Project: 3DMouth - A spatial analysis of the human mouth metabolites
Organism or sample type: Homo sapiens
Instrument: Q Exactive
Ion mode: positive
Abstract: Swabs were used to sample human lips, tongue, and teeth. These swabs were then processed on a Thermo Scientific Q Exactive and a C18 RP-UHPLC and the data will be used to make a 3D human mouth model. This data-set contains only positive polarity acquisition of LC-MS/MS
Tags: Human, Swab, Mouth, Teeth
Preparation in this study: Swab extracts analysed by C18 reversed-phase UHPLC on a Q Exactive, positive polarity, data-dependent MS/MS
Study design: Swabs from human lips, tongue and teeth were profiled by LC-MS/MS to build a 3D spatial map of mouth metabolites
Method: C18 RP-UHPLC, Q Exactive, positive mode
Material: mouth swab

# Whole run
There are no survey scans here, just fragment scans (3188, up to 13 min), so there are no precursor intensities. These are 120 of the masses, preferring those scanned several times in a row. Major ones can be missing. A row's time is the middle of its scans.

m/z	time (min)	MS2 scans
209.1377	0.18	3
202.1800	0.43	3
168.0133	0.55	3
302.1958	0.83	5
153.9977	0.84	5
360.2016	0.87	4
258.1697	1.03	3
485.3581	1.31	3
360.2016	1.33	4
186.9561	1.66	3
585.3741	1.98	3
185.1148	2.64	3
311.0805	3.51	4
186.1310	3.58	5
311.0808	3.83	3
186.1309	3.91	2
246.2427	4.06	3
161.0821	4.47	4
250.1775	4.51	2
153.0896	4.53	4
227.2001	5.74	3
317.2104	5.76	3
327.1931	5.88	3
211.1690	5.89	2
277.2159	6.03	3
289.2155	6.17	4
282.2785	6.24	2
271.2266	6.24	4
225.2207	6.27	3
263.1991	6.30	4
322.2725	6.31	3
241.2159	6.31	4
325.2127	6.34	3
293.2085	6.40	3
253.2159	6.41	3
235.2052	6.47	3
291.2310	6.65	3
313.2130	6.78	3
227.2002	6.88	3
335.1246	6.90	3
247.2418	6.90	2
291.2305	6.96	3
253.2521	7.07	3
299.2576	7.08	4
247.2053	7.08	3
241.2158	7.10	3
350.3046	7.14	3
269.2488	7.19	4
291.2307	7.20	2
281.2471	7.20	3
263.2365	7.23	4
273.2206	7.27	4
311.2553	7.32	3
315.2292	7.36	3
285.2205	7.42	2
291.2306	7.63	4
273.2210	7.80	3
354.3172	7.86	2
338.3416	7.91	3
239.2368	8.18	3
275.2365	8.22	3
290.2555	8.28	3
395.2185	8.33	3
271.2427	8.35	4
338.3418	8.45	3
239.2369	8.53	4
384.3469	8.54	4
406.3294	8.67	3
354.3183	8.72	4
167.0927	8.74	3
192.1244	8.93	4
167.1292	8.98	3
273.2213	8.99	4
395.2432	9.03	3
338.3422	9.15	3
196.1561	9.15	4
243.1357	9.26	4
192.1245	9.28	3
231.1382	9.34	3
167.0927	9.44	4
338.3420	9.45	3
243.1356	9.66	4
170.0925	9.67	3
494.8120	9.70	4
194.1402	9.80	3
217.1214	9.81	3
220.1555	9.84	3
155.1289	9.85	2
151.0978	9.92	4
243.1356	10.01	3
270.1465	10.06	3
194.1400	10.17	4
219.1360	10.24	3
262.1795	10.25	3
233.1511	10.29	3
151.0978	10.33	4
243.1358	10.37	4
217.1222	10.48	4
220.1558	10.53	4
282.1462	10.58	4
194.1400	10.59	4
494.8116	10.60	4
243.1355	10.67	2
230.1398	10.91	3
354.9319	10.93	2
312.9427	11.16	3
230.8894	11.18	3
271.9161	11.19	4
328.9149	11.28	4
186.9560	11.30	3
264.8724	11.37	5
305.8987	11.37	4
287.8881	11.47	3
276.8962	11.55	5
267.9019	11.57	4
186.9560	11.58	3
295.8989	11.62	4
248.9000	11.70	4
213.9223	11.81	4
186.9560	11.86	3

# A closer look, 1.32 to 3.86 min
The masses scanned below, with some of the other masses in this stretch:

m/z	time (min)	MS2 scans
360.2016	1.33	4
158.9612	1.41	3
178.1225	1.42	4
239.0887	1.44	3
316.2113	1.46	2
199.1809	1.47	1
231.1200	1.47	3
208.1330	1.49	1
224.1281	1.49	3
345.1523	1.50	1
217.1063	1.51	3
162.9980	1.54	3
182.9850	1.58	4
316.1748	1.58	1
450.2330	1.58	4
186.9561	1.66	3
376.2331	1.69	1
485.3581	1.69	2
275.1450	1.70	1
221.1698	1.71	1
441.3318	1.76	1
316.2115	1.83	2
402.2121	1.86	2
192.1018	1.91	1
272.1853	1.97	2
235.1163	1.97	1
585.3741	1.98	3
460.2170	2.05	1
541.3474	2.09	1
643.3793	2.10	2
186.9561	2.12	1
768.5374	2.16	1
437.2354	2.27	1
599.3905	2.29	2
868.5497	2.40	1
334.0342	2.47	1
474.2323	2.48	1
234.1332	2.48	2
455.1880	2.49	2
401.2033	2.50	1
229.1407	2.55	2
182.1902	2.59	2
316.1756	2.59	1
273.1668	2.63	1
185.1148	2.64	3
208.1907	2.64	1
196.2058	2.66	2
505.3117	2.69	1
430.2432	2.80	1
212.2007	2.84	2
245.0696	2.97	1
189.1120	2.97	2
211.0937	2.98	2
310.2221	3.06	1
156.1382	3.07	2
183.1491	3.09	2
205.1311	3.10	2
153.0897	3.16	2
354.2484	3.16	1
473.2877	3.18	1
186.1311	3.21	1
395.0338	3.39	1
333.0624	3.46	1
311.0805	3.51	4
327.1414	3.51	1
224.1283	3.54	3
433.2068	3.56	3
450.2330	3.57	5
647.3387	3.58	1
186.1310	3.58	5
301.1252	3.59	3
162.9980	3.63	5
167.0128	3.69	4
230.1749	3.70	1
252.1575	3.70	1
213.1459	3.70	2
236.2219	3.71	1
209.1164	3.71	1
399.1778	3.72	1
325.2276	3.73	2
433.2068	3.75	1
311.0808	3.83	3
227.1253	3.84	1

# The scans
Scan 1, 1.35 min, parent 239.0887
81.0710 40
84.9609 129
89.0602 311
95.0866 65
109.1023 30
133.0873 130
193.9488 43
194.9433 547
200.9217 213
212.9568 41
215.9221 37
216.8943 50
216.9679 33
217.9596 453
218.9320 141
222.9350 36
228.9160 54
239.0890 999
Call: Tentative composition C10H16NaO5+. This ion alone may not settle the call. Much of the strong signal is not assigned to this ion.

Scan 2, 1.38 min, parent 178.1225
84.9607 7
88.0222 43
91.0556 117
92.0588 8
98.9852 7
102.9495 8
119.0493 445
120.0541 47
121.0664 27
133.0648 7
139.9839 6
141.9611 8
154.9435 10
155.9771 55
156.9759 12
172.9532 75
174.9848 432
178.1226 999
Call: Composition C11H16NO+; not identified further.

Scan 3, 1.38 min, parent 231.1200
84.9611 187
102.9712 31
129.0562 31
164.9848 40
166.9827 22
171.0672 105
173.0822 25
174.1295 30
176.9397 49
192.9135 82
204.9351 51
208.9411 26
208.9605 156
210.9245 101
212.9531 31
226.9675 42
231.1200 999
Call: Tentative composition C9H20NaO5+. A better scan would help confirm this.

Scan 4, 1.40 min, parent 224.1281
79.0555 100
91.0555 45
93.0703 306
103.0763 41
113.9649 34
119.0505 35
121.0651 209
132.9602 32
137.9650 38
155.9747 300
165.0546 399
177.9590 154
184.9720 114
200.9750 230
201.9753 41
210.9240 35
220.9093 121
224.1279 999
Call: Tentative composition C12H18NO3+. A better scan would help confirm this.
Peaks: 79.0555: C6H7+; 91.0555: C7H7+; 93.0703: C7H9+; 103.0763: C5H11O2+; 119.0505: C8H7O+; 121.0651: C8H9O+; 165.0546: C9H9O3+ (loss of C3H9N); 224.1279: precursor

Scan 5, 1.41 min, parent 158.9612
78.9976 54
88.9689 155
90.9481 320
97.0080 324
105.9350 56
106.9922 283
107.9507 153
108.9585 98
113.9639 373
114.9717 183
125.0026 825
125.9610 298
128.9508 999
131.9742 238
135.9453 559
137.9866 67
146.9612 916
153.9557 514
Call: Likely inorganic or metal-containing ion.

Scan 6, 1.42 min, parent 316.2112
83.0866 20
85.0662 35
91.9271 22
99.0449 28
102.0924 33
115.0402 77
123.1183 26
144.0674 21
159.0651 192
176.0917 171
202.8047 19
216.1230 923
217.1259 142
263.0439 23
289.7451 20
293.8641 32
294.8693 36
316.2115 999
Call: Tentatively COC(=O)CCC(=O)OCCN1C(C)(C)CC(O)CC1(C)C (C16H29NO5, [M+H]+).
Peaks: 115.0402: C5H7O3+; 159.0651: C7H11O4+; 176.0917: C7H14NO4+; 216.1230: C10H18NO4+; 316.2115: precursor
Ranked candidates for C16H29NO5 [M+H]+: COC(=O)CCC(=O)OCCN1C(C)(C)CC(O)CC1(C)C 64%; C=C(CC(=O)OC)OOCCN1C(C)(C)CC(O)CC1(C)C 6%; COC(=O)CCC(=O)OCCN1C(C)(C)CCC(O)C1(C)C 3%; other 27%

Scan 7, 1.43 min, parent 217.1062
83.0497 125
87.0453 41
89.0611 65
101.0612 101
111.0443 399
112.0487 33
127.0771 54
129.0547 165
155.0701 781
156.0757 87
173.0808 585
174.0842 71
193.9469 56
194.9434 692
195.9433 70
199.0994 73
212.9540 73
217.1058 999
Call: By mass alone: 89.0611 C4H9O2+.

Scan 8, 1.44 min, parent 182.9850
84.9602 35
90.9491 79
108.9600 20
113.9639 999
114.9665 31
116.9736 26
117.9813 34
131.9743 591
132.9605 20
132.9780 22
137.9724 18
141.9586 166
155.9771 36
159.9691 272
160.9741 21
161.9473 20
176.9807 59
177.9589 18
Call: Likely inorganic or metal-containing ion.

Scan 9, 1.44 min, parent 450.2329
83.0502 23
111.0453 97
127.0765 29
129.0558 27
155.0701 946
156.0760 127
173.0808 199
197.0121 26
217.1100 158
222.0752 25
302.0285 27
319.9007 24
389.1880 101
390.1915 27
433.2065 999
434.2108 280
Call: Likely 1,4,7,14,17,20-hexaoxacyclohexacosane-8,13,21,26-tetrone, O=C1CCCCC(=O)OCCOCCOC(=O)CCCCC(=O)OCCOCCO1 (C20H32O10, [M+NH4]+). Likely class: Carboxylic acids and derivatives.
Peaks: 111.0453: C6H7O2+; 155.0701: C8H11O3+; 173.0808: C8H13O4+; 217.1100: C13H15NO2+•; 433.2065: C20H33O10+ (loss of NH3)
Ranked candidates for C20H32O10 [M+NH4]+: 1,4,7,14,17,20-hexaoxacyclohexacosane-8,13,21,26-tetrone, O=C1CCCCC(=O)OCCOCCOC(=O)CCCCC(=O)OCCOCCO1 73%; other 27%

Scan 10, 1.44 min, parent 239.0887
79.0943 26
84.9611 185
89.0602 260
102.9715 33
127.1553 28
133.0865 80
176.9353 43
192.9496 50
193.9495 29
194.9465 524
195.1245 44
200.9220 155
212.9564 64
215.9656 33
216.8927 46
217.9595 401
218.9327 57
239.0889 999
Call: Tentative composition C10H16NaO5+. This ion alone may not settle the call. Much of the strong signal is not assigned to this ion.

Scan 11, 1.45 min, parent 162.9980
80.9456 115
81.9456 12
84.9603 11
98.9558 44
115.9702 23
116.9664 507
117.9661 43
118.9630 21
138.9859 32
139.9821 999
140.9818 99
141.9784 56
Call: Likely inorganic or metal-containing ion.

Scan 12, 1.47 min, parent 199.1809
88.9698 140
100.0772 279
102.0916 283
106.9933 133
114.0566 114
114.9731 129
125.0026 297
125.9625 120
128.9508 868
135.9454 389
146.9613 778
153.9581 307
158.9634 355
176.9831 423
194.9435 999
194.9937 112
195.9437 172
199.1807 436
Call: Tentative composition C11H23N2O+. This spectrum alone may not be enough to confirm it. Much of the strong signal is not assigned to this ion.

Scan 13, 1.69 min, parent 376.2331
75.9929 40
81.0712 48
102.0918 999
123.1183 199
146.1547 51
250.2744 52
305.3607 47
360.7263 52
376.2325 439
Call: Tentative composition C18H34NO7+.
Peaks: 81.0712: C6H9+; 102.0918: C5H12NO+; 123.1183: C9H15+; 146.1547: C8H20NO+; 376.2325: precursor

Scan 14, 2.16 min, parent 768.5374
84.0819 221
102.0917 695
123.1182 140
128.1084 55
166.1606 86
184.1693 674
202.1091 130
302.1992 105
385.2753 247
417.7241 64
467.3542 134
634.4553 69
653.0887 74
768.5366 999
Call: By mass alone: 166.1606 C11H20N+, 128.1084 C7H14NO+, 123.1182 C9H15+, 84.0819 C5H10N+. Commonly read as 84.0819 (lysine or pipecolate immonium), though other structures fit.

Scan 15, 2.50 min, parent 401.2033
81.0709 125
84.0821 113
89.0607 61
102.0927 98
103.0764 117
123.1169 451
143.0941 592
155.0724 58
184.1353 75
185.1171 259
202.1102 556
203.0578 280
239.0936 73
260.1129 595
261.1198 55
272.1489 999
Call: By mass alone: 123.1169 C9H15+, 103.0764 C5H11O2+, 102.0927 C5H12NO+, 89.0607 C4H9O2+, 84.0821 C5H10N+, 81.0709 C6H9+. Formula candidates: C17H29N4O7+, score 0.11.

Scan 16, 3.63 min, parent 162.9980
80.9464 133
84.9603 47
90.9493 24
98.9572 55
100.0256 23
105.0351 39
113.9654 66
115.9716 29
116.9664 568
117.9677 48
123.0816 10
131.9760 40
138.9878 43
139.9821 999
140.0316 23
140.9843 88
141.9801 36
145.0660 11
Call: Likely inorganic or metal-containing ion.

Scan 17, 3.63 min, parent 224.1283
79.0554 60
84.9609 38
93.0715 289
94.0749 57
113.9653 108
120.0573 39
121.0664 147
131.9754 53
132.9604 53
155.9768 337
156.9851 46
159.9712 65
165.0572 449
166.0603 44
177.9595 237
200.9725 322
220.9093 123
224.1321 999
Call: By mass alone: 79.0554 C6H7+.

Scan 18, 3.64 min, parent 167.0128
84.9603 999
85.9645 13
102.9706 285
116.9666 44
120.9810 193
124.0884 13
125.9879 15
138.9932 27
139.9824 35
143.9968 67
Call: Likely inorganic or metal-containing ion.

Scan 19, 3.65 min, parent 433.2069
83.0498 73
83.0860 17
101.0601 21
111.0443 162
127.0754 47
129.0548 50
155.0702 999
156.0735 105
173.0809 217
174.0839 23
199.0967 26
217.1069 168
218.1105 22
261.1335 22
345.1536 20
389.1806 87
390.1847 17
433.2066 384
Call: Tentatively 1,4,7,14,17,20-hexaoxacyclohexacosane-8,13,21,26-tetrone, O=C1CCCCC(=O)OCCOCCOC(=O)CCCCC(=O)OCCOCCO1 (C20H32O10, [M+H]+). Likely class: Carboxylic acids and derivatives.
Peaks: 83.0498: C5H7O+; 111.0443: C6H7O2+; 127.0754: C7H11O2+; 129.0548: C6H9O3+; 155.0702: C8H11O3+; 173.0809: C8H13O4+; 217.1069: C10H17O5+; 389.1806: C18H29O9+ (loss of C2H4O); 433.2066: precursor
Ranked candidates for C20H32O10 [M+H]+: 1,4,7,14,17,20-hexaoxacyclohexacosane-8,13,21,26-tetrone, O=C1CCCCC(=O)OCCOCCOC(=O)CCCCC(=O)OCCOCCO1 67%; other 33%

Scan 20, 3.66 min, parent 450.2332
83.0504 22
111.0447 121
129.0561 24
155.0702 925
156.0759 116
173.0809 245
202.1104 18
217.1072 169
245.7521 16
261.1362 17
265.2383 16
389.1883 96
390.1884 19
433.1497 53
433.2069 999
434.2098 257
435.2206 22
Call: Likely 1,4,7,14,17,20-hexaoxacyclohexacosane-8,13,21,26-tetrone, O=C1CCCCC(=O)OCCOCCOC(=O)CCCCC(=O)OCCOCCO1 (C20H32O10, [M+NH4]+). Likely class: Carboxylic acids and derivatives.
Peaks: 111.0447: C6H7O2+; 155.0702: C8H11O3+; 173.0809: C8H13O4+; 217.1072: C10H17O5+; 433.2069: C20H33O10+ (loss of NH3)
Ranked candidates for C20H32O10 [M+NH4]+: 1,4,7,14,17,20-hexaoxacyclohexacosane-8,13,21,26-tetrone, O=C1CCCCC(=O)OCCOCCOC(=O)CCCCC(=O)OCCOCCO1 74%; other 26%

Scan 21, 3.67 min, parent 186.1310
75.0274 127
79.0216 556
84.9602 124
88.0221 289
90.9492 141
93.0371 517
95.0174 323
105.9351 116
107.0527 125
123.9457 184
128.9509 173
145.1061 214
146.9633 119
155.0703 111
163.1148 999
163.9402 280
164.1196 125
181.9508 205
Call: Not annotated.

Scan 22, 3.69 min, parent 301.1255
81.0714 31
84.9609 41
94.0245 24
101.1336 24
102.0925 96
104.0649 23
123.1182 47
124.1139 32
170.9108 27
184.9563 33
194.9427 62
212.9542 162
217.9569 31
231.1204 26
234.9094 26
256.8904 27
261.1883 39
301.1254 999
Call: By mass alone: 123.1182 C9H15+, 101.1336 C7H17+.

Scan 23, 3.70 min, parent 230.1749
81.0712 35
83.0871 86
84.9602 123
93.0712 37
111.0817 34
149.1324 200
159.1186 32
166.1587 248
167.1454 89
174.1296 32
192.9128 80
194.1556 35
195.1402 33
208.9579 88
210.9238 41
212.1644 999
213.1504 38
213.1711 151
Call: Ion C12H24NO3+, likely [M+H]+ of C12H23NO3; structure open. Likely class: Fatty Acyls.
Peaks: 149.1324: C11H17+; 166.1587: C11H20N+ (loss of CH2O2 + H2O); 212.1644: C12H22NO2+ (loss of H2O)
Ranked candidates for C12H23NO3 [M+H]+: 12-amino-12-oxododecanoic acid, NC(=O)CCCCCCCCCCC(=O)O (in silico) 21%; other 79%

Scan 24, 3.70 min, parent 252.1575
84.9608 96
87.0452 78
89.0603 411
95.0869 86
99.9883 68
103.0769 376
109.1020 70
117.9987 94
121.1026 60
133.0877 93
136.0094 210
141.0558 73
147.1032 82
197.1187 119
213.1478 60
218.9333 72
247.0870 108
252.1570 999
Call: Comes out with scan 23, and the two masses fit one molecule, C12H23NO3, as [M+H]+ there and [M+Na]+ here. The ion is then C12H23NNaO3+.
Peaks: 87.0452: C4H7O2+; 95.0869: C7H11+; 109.1020: C8H13+; 121.1026: C9H13+; 141.0558: C7H9O3+; 147.1032: C7H15O3+; 197.1187: C11H17O3+; 213.1478: C10H22NaO3+ (loss of C2HN); 252.1570: precursor

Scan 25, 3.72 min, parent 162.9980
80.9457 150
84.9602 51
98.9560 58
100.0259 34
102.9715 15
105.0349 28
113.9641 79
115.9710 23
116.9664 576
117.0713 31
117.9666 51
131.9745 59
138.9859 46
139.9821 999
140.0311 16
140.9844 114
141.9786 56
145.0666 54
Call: Likely inorganic or metal-containing ion.

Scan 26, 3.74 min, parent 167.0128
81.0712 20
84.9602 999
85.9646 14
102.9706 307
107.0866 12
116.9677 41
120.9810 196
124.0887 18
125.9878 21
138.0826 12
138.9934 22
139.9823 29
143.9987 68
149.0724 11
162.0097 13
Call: Likely inorganic or metal-containing ion.

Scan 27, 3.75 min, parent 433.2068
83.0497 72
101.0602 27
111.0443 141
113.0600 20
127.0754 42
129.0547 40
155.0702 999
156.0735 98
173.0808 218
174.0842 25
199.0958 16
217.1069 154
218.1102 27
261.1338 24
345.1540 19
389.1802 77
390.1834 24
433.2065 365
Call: Tentatively 1,4,7,14,17,20-hexaoxacyclohexacosane-8,13,21,26-tetrone, O=C1CCCCC(=O)OCCOCCOC(=O)CCCCC(=O)OCCOCCO1 (C20H32O10, [M+H]+). Likely class: Carboxylic acids and derivatives.
Peaks: 83.0497: C5H7O+; 111.0443: C6H7O2+; 127.0754: C7H11O2+; 155.0702: C8H11O3+; 173.0808: C8H13O4+; 217.1069: C10H17O5+; 389.1802: C18H29O9+ (loss of C2H4O); 433.2065: precursor
Ranked candidates for C20H32O10 [M+H]+: 1,4,7,14,17,20-hexaoxacyclohexacosane-8,13,21,26-tetrone, O=C1CCCCC(=O)OCCOCCOC(=O)CCCCC(=O)OCCOCCO1 67%; other 33%

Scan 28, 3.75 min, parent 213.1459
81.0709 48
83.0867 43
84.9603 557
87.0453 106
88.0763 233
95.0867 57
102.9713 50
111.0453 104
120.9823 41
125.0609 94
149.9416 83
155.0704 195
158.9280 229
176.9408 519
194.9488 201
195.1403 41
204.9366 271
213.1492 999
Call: Unassigned.

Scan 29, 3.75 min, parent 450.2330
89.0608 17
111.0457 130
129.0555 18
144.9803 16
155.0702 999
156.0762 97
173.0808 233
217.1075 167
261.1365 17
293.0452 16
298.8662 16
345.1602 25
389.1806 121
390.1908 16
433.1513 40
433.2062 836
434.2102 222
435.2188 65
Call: Likely 1,4,7,14,17,20-hexaoxacyclohexacosane-8,13,21,26-tetrone, O=C1CCCCC(=O)OCCOCCOC(=O)CCCCC(=O)OCCOCCO1 (C20H32O10, [M+NH4]+).
Peaks: 155.0702: C8H11O3+; 173.0808: C8H13O4+; 217.1075: C10H17O5+; 389.1806: C18H29O9+ (loss of C2H7NO); 433.2062: C20H33O10+ (loss of NH3)
Ranked candidates for C20H32O10 [M+NH4]+: 1,4,7,14,17,20-hexaoxacyclohexacosane-8,13,21,26-tetrone, O=C1CCCCC(=O)OCCOCCOC(=O)CCCCC(=O)OCCOCCO1 74%; other 26%

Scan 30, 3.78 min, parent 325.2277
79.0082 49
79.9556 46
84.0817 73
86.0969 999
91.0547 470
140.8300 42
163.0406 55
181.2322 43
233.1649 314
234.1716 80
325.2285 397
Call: Likely Denatonium, CC[N+](CC)(CC(=O)Nc1c(C)cccc1C)Cc1ccccc1 (C21H29N2O, [M]+). Likely class: Carboxylic acids and derivatives.
Peaks: 84.0817: C5H10N+; 86.0969: C5H12N+; 91.0547: C7H7+ benzyl/tropylium; 233.1649: C14H21N2O+ (loss of C7H8); 325.2285: precursor
Ranked candidates for C21H29N2O [M]+: Denatonium, CC[N+](CC)(CC(=O)Nc1c(C)cccc1C)Cc1ccccc1 90%; other 10%

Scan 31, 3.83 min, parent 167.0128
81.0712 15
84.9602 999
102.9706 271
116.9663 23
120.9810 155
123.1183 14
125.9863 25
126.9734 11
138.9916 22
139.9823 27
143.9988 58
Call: Likely inorganic or metal-containing ion.

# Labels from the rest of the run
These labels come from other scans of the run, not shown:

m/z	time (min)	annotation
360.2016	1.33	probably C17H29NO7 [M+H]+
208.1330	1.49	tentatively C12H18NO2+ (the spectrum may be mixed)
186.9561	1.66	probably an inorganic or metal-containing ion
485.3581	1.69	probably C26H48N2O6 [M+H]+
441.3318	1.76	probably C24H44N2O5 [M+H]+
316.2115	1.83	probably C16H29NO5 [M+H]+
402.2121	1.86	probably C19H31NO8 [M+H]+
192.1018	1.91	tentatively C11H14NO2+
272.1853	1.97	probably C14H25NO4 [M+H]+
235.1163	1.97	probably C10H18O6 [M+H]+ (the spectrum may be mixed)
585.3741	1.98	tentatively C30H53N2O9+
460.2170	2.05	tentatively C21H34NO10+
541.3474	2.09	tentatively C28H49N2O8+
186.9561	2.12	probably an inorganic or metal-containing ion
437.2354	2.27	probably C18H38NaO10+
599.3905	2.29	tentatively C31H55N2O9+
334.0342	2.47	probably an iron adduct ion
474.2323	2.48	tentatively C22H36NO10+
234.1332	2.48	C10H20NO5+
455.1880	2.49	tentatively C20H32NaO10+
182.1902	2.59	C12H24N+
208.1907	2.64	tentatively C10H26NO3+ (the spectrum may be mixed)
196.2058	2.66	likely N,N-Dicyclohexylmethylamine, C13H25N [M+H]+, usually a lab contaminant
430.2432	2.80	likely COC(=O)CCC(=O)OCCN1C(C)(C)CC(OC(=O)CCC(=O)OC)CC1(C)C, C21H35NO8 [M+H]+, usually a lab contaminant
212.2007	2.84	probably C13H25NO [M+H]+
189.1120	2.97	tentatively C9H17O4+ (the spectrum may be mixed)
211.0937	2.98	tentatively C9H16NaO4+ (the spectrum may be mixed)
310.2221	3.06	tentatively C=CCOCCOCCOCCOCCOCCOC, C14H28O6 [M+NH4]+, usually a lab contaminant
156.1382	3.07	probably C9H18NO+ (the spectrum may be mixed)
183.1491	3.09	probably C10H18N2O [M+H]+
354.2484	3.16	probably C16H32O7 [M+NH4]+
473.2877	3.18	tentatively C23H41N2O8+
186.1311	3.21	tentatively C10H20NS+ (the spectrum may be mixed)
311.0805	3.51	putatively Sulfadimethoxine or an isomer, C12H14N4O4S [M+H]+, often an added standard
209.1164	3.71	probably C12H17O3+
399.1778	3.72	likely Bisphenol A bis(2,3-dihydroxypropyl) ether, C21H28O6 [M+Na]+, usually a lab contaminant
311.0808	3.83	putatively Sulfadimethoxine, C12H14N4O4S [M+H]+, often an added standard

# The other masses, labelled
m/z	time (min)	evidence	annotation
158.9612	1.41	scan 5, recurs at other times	probably an inorganic or metal-containing ion (perhaps background, or a peak's tail)
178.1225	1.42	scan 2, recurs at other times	probably C11H16NO+ (perhaps background, or a peak's tail)
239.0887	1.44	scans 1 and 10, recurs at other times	tentatively C10H16NaO5+ (the spectrum may be mixed) (perhaps background, or a peak's tail)
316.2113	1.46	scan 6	tentatively COC(=O)CCC(=O)OCCN1C(C)(C)CC(O)CC1(C)C, C16H29NO5 [M+H]+, usually a lab contaminant
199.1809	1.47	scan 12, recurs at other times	tentatively C11H23N2O+ (the spectrum may be mixed) (perhaps background, or a peak's tail)
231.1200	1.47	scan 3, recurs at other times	tentatively C9H20NaO5+ (perhaps background, or a peak's tail)
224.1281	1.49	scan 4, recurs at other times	tentatively C12H18NO3+ (perhaps background, or a peak's tail)
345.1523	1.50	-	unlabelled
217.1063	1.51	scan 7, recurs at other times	unlabelled (perhaps background, or a peak's tail)
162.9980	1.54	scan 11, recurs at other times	probably an inorganic or metal-containing ion (perhaps background, or a peak's tail)
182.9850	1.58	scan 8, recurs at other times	probably an inorganic or metal-containing ion (perhaps background, or a peak's tail)
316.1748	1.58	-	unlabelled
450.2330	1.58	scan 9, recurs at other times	likely 1,4,7,14,17,20-hexaoxacyclohexacosane-8,13,21,26-tetrone, C20H32O10 [M+NH4]+, usually a lab contaminant (perhaps background, or a peak's tail)
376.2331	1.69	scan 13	tentatively C18H34NO7+
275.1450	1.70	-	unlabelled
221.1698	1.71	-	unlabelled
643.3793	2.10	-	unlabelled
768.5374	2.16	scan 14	unlabelled
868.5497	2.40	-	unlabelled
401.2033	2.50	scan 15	unlabelled
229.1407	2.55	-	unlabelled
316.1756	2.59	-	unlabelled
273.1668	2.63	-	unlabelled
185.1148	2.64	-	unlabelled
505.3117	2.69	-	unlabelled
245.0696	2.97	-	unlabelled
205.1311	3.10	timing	probably [M+Na]+ of the molecule that gives 183.1491 (C10H18N2O)
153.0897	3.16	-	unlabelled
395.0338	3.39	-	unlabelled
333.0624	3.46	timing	probably [M+Na]+ of the molecule that gives 311.0805 (putatively Sulfadimethoxine or an isomer), often an added standard
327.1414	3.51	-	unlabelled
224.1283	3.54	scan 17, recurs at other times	unlabelled (perhaps background, or a peak's tail)
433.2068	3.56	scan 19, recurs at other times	tentatively 1,4,7,14,17,20-hexaoxacyclohexacosane-8,13,21,26-tetrone, C20H32O10 [M+H]+, usually a lab contaminant (perhaps background, or a peak's tail)
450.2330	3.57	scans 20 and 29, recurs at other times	likely 1,4,7,14,17,20-hexaoxacyclohexacosane-8,13,21,26-tetrone, C20H32O10 [M+NH4]+, usually a lab contaminant (perhaps background, or a peak's tail)
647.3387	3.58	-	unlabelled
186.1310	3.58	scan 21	unlabelled
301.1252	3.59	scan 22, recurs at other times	unlabelled (perhaps background, or a peak's tail)
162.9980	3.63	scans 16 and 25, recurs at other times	probably an inorganic or metal-containing ion (perhaps background, or a peak's tail)
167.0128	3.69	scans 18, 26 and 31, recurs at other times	probably an inorganic or metal-containing ion (perhaps background, or a peak's tail)
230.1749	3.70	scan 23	probably C12H23NO3 [M+H]+
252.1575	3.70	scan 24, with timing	probably [M+Na]+ of the molecule that gives 230.1749 (C12H23NO3)
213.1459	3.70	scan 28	unlabelled
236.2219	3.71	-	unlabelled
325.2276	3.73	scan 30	likely Denatonium, C21H29N2O [M]+, usually a lab contaminant
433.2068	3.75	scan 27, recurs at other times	tentatively 1,4,7,14,17,20-hexaoxacyclohexacosane-8,13,21,26-tetrone, C20H32O10 [M+H]+, usually a lab contaminant (perhaps background, or a peak's tail)
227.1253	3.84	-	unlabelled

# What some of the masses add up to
- At 3.09 min, 2 masses probably come from one molecule, C10H18N2O: 183.1491 [M+H]+ and 205.1311 [M+Na]+.
- At 3.51 min, 2 masses probably come from one molecule, putatively Sulfadimethoxine or an isomer (C12H14N4O4S), often an added standard: 311.0805 [M+H]+ and 333.0624 [M+Na]+.
- At 3.70 min, 2 masses probably come from one molecule, C12H23NO3: 230.1749 [M+H]+ and 252.1575 [M+Na]+.